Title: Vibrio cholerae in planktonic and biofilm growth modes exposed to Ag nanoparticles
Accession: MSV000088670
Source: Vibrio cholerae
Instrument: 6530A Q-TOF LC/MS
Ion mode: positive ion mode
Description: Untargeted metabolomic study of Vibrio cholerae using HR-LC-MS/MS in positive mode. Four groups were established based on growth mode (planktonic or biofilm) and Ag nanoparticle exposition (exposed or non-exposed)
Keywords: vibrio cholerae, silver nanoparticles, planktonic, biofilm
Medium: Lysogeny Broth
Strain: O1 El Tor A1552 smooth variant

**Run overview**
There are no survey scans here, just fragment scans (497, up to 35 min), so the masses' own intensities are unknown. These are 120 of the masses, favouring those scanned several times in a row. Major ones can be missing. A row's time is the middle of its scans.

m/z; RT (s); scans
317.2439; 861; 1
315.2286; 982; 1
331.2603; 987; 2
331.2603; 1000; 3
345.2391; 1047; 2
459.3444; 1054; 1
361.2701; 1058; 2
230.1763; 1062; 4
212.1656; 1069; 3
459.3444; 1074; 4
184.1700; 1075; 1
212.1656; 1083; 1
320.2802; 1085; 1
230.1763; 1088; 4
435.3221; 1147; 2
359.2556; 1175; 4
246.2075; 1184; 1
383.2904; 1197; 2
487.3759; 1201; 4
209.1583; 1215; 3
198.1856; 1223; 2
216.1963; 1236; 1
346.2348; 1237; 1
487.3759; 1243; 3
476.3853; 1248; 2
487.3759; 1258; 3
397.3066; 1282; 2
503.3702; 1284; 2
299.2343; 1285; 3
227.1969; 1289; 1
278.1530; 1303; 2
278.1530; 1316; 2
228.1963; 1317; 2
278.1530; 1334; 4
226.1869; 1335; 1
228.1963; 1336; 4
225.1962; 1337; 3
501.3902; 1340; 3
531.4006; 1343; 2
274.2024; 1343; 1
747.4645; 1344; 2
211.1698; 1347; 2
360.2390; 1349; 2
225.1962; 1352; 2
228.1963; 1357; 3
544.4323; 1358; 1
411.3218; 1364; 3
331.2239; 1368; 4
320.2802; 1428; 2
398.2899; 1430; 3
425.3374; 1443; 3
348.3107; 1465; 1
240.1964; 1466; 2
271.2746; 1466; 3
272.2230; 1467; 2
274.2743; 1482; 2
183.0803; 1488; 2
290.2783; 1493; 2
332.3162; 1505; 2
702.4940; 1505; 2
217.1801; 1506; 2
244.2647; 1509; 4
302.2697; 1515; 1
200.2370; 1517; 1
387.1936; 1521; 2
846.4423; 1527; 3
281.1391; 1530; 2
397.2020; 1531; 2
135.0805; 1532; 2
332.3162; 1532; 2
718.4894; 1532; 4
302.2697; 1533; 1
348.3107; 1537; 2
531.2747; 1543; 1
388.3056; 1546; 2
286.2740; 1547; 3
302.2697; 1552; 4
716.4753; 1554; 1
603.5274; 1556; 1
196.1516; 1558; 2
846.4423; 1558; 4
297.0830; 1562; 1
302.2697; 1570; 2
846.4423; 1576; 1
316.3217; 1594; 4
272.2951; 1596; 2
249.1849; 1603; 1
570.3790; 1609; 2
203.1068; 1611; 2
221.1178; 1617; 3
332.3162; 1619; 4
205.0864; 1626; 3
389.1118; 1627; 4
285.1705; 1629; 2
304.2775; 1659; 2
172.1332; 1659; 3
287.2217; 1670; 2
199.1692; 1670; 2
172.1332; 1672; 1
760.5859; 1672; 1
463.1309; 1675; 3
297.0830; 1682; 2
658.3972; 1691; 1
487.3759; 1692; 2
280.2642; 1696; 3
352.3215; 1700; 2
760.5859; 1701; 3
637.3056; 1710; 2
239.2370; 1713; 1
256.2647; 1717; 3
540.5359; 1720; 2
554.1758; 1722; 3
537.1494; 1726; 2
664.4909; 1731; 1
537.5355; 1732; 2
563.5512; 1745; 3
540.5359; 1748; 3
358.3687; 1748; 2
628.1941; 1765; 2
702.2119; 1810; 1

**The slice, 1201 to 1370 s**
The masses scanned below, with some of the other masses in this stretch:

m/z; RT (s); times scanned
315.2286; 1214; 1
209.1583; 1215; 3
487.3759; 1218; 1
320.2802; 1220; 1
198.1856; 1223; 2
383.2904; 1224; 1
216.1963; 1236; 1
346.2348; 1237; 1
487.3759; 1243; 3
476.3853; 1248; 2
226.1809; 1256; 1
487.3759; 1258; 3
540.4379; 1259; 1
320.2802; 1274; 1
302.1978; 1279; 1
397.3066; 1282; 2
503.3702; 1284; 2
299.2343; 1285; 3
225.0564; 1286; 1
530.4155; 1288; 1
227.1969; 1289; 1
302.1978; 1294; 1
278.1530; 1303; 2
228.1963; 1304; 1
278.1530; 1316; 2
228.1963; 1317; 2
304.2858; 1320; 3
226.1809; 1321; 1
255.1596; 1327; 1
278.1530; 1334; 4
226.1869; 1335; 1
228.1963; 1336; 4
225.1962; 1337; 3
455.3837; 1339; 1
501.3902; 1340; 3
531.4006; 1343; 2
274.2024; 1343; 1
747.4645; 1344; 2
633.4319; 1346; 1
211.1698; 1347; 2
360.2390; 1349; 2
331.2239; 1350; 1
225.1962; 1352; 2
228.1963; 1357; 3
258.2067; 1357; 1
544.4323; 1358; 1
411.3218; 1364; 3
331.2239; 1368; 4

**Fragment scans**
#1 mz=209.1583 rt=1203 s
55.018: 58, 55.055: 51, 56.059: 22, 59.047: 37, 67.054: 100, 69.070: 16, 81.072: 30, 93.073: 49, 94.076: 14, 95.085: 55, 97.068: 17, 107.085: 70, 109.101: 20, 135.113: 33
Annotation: Unknown.

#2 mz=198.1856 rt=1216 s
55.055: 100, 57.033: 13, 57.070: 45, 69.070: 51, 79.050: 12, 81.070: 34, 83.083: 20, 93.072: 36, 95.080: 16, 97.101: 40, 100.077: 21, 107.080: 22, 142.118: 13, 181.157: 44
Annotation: The ion is C12H24NO+.
Peak formulas, by exact mass: 55.055: C4H7+; 57.033: C3H5O+; 57.070: C4H9+; 69.070: C5H9+; 81.070: C6H9+; 97.101: C7H13+

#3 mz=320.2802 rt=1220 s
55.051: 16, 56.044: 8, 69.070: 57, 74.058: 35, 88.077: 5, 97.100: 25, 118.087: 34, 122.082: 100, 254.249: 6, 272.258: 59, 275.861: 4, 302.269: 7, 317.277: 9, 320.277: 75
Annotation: The ion is C17H38NO4+.
Peak formulas, by exact mass: 69.070: C5H9+; 118.087: C5H12NO2+; 122.082: C4H12NO3+; 272.258: C16H34NO2+ loss of CH4O2; 302.269: C17H36NO3+ loss of H2O; 320.277: C17H38NO4+ (precursor)
Possible structures for C17H37NO4 [M+H]+ (probability): 4% [O-][N+](CCO)(CCO)CCCCCCCCCCCCCO (in silico); 3% CCCCCCCCCCCC(O)C[N+]([O-])(CCO)CCO (in silico); 3% CCCCCCCCCCC(O)CC[N+]([O-])(CCO)CCO (in silico); 90% not listed

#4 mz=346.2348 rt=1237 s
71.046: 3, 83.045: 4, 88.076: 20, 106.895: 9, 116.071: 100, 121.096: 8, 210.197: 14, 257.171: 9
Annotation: Small ions: 116.071 C5H10NO2+, 88.076 C4H10NO+. Tentative formulas, best first: C16H32N3O5+ 0.23.

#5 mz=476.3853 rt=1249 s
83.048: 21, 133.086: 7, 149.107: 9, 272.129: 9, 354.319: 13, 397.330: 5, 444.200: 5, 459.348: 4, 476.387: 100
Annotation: Small ions: 149.107 C9H13N2+, 133.086 C6H13O3+.

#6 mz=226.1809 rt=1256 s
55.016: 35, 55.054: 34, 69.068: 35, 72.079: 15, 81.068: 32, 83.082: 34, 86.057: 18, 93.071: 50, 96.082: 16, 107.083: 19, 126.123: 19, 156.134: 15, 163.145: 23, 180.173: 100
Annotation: The ion is C13H24NO2+. Much of the strong signal is not assigned to this ion.

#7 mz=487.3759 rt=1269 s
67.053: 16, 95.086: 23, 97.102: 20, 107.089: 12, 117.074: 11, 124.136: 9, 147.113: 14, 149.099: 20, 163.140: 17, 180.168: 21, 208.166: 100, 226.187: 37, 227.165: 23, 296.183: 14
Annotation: Best ion formula, uncertain: C26H51N2O6+. A better scan would help confirm this. Much of the strong signal is not assigned to this ion.

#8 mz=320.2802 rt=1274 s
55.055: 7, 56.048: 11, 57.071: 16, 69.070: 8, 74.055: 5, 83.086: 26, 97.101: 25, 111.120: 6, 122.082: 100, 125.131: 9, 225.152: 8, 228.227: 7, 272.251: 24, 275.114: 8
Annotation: The ion is C17H38NO4+. A better scan would help confirm this.

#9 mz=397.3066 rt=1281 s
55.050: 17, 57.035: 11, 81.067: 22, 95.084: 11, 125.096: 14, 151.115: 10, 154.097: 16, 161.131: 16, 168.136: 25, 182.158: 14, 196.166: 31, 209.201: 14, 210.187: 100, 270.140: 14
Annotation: The ion is C22H41N2O4+. A better scan would help confirm this.

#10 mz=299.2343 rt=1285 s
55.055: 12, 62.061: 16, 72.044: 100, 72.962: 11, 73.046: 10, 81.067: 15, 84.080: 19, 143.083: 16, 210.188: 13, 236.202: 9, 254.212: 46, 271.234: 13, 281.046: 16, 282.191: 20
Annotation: Best ion formula, uncertain: C16H31N2O3+. A better scan would help confirm this.
Peak formulas, by exact mass: 72.044: C3H6NO+; 84.080: C5H10N+; 236.202: C15H26NO+ loss of CH5NO2; 254.212: C15H28NO2+ loss of CH3NO

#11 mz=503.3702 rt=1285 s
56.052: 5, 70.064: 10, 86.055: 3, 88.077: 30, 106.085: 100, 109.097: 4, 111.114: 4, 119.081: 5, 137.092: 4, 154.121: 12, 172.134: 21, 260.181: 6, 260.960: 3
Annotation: Small ions: 119.081 C4H11N2O2+, 106.085 C4H12NO2+.

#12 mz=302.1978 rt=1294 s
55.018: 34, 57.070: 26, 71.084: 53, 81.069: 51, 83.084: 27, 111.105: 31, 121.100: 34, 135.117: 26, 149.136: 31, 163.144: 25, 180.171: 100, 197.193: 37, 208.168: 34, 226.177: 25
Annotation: The ion is C15H28NO5+. A better scan would help confirm this.

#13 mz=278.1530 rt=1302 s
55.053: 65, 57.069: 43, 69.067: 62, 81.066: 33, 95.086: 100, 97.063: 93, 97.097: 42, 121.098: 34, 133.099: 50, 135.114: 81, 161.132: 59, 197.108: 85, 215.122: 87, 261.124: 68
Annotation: Neutral losses: NH3 to 261.124. Small ions: 95.086 C7H11+.

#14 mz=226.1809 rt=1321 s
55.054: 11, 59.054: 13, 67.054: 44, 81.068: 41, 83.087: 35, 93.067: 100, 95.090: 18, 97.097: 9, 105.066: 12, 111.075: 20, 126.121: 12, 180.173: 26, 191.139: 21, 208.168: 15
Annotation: The ion is C13H24NO2+. Much of the strong signal is not assigned to this ion.

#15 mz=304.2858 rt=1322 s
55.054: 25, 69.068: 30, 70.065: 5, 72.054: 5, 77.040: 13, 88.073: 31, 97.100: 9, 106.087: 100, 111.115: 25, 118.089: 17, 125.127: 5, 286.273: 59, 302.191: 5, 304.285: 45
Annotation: Best ion formula, uncertain: C17H38NO3+. The call may need more than this one scan.
Peak formulas, by exact mass: 55.054: C4H7+; 70.065: C4H8N+; 97.100: C7H13+; 106.087: C4H12NO2+; 286.273: C17H36NO2+ loss of H2O; 304.285: C17H38NO3+ (precursor)
Possible structures for C17H37NO3 [M+H]+ (probability): 11% CCCCCCCCCCCC(O)CN(CCO)CCO (in silico); 89% not listed

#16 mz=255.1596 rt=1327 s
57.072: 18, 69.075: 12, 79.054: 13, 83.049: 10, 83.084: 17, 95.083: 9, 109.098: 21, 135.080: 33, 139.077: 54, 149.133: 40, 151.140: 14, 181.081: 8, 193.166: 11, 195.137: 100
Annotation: Best ion formula, uncertain: C14H23O4+. A better scan would help confirm this.

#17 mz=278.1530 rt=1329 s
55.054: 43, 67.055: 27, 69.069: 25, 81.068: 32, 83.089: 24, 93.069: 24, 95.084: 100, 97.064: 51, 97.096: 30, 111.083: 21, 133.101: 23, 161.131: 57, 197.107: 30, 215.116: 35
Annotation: Small ions: 133.101 C10H13+, 95.084 C7H11+, 93.069 C7H9+, 55.054 C4H7+.

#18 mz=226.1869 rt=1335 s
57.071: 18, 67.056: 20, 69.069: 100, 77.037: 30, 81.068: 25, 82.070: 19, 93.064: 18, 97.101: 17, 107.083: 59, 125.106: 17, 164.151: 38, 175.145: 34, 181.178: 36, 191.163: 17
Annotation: Not annotated.

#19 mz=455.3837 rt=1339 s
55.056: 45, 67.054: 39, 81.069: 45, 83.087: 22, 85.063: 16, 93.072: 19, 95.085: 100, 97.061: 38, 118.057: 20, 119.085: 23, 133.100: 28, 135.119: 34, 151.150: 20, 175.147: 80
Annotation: Small ions: 133.100 C10H13+, 119.085 C9H11+, 95.085 C7H11+, 81.069 C6H9+, 67.054 C5H7+. Tentative formulas, best first: C26H51N2O4+ 0.12.

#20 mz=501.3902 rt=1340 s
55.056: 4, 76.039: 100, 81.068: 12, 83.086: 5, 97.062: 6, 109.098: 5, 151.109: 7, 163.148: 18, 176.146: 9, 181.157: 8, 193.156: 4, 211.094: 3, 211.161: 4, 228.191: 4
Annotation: Best ion formula, uncertain: C27H53N2O6+. A better scan would help confirm this.
Peak formulas, by exact mass: 76.039: C2H6NO2+; 83.086: C6H11+; 163.148: C12H19+

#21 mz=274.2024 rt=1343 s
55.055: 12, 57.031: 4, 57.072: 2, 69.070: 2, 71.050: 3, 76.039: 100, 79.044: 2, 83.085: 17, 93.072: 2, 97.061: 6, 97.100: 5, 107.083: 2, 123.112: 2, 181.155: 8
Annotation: Likely formula C14H27NO4 ([M+H]+, ion C14H28NO4+). Likely class: Carboxylic acids and derivatives. A better scan would help confirm this.
Peak formulas, by exact mass: 55.055: C4H7+; 76.039: C2H6NO2+; 83.085: C6H11+

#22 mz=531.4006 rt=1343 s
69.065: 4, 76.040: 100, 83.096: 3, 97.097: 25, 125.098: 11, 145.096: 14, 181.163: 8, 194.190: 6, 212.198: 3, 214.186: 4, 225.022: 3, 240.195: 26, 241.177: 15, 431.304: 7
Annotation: Small ions: 145.096 C6H13N2O2+, 76.040 C2H6NO2+.

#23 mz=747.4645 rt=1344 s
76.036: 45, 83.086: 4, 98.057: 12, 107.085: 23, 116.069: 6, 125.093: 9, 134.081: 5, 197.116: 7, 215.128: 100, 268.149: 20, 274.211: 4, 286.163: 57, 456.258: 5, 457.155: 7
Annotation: Small ions: 134.081 C5H12NO3+, 116.069 C5H10NO2+, 107.085 C8H11+.

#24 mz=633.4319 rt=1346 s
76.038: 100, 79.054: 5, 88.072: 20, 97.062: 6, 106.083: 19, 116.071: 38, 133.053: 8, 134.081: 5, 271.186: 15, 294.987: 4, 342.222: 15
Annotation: Small ions: 134.081 C5H12NO3+, 116.071 C5H10NO2+, 79.054 C6H7+, 76.038 C2H6NO2+.

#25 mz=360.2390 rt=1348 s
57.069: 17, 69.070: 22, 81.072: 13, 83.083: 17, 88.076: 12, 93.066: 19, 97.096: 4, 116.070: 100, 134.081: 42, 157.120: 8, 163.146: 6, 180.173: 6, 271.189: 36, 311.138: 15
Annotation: The ion is C18H34NO6+.
Peak formulas, by exact mass: 57.069: C4H9+; 69.070: C5H9+; 88.076: C4H10NO+; 116.070: C5H10NO2+; 134.081: C5H12NO3+; 271.189: C15H27O4+ loss of C3H7NO2

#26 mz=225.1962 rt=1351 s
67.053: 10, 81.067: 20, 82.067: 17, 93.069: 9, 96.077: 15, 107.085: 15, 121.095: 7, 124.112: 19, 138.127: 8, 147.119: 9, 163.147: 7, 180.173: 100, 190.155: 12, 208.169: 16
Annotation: The ion is C13H25N2O+. A better scan would help confirm this. Much of the strong signal is not assigned to this ion.

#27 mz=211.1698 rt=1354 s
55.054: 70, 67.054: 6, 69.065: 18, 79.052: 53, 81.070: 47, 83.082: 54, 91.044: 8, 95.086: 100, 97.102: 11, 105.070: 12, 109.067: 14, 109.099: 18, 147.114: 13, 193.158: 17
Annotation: Likely formula C13H22O2 ([M+H]+, ion C13H23O2+).
Peak formulas, by exact mass: 55.054: C4H7+; 67.054: C5H7+; 81.070: C6H9+; 95.086: C7H11+; 97.102: C7H13+; 105.070: C8H9+; 193.158: C13H21O+ loss of H2O

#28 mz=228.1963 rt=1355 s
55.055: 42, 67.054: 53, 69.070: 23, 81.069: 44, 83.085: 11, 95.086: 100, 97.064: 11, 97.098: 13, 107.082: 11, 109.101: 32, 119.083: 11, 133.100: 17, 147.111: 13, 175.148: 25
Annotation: The ion is C13H26NO2+. A better scan would help confirm this.
Peak formulas, by exact mass: 55.055: C4H7+; 67.054: C5H7+; 69.070: C5H9+; 81.069: C6H9+; 83.085: C6H11+; 97.064: C6H9O+; 109.101: C8H13+; 175.148: C13H19+ loss of 2 H2O + NH3

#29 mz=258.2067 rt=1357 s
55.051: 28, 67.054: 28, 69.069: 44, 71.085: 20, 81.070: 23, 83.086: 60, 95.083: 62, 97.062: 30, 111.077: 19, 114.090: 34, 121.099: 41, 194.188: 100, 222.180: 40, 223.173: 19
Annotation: The ion is C14H28NO3+.

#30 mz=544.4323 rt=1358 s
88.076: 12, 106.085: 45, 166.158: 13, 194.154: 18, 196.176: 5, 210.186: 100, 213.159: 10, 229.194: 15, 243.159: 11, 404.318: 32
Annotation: Small ions: 166.158 C11H20N+, 88.076 C4H10NO+.

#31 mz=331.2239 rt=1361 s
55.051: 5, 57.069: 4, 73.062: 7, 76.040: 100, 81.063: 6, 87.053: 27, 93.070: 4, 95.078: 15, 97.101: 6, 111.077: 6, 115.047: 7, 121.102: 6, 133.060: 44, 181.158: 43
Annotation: Small ions: 121.102 C9H13+, 97.101 C7H13+.

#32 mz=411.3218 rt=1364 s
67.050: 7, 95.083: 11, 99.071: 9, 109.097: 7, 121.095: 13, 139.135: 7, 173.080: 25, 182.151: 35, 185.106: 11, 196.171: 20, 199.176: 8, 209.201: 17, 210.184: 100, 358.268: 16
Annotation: Best ion formula, uncertain: C23H43N2O4+.
Peak formulas, by exact mass: 173.080: C8H13O4+; 185.106: C12H13N2+; 209.201: C13H25N2+; 210.184: C13H24NO+

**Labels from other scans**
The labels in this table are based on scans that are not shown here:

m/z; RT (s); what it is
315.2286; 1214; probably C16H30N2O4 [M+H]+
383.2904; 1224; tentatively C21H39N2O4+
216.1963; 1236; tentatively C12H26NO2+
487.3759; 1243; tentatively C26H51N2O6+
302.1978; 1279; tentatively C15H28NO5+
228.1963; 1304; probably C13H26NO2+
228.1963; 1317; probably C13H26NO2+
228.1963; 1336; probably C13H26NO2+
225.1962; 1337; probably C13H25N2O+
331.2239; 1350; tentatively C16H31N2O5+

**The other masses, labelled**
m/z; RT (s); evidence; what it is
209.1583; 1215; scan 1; unassigned
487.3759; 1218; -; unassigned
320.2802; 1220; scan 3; C17H38NO4+
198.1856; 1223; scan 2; C12H24NO+
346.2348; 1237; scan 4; unassigned
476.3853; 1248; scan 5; unassigned
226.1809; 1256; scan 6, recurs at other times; probably C13H24NO2+ (the spectrum may be mixed) (perhaps background, or a peak's tail)
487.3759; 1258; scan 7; tentatively C26H51N2O6+ (the spectrum may be mixed)
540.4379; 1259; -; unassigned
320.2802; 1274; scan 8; probably C17H38NO4+
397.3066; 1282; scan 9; probably C22H41N2O4+
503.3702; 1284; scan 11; unassigned
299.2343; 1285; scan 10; tentatively C16H31N2O3+
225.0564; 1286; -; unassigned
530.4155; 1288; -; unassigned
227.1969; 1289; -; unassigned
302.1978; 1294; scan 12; probably C15H28NO5+
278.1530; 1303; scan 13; unassigned
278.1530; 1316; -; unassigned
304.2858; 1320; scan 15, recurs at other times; tentatively C17H38NO3+ (perhaps background, or a peak's tail)
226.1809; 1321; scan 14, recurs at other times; probably C13H24NO2+ (the spectrum may be mixed) (perhaps background, or a peak's tail)
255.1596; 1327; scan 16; tentatively C14H23O4+
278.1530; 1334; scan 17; unassigned
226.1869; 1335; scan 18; unassigned
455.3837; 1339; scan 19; unassigned
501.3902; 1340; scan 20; tentatively C27H53N2O6+
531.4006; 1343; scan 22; unassigned
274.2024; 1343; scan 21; probably C14H27NO4 [M+H]+
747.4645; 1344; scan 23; unassigned
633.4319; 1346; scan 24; unassigned
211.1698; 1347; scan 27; probably C13H22O2 [M+H]+
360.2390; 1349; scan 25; C18H34NO6+
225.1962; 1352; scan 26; probably C13H25N2O+ (the spectrum may be mixed)
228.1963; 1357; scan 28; probably C13H26NO2+
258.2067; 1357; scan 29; probably C14H28NO3+
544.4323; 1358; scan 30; unassigned
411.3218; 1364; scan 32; tentatively C23H43N2O4+
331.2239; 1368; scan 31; unassigned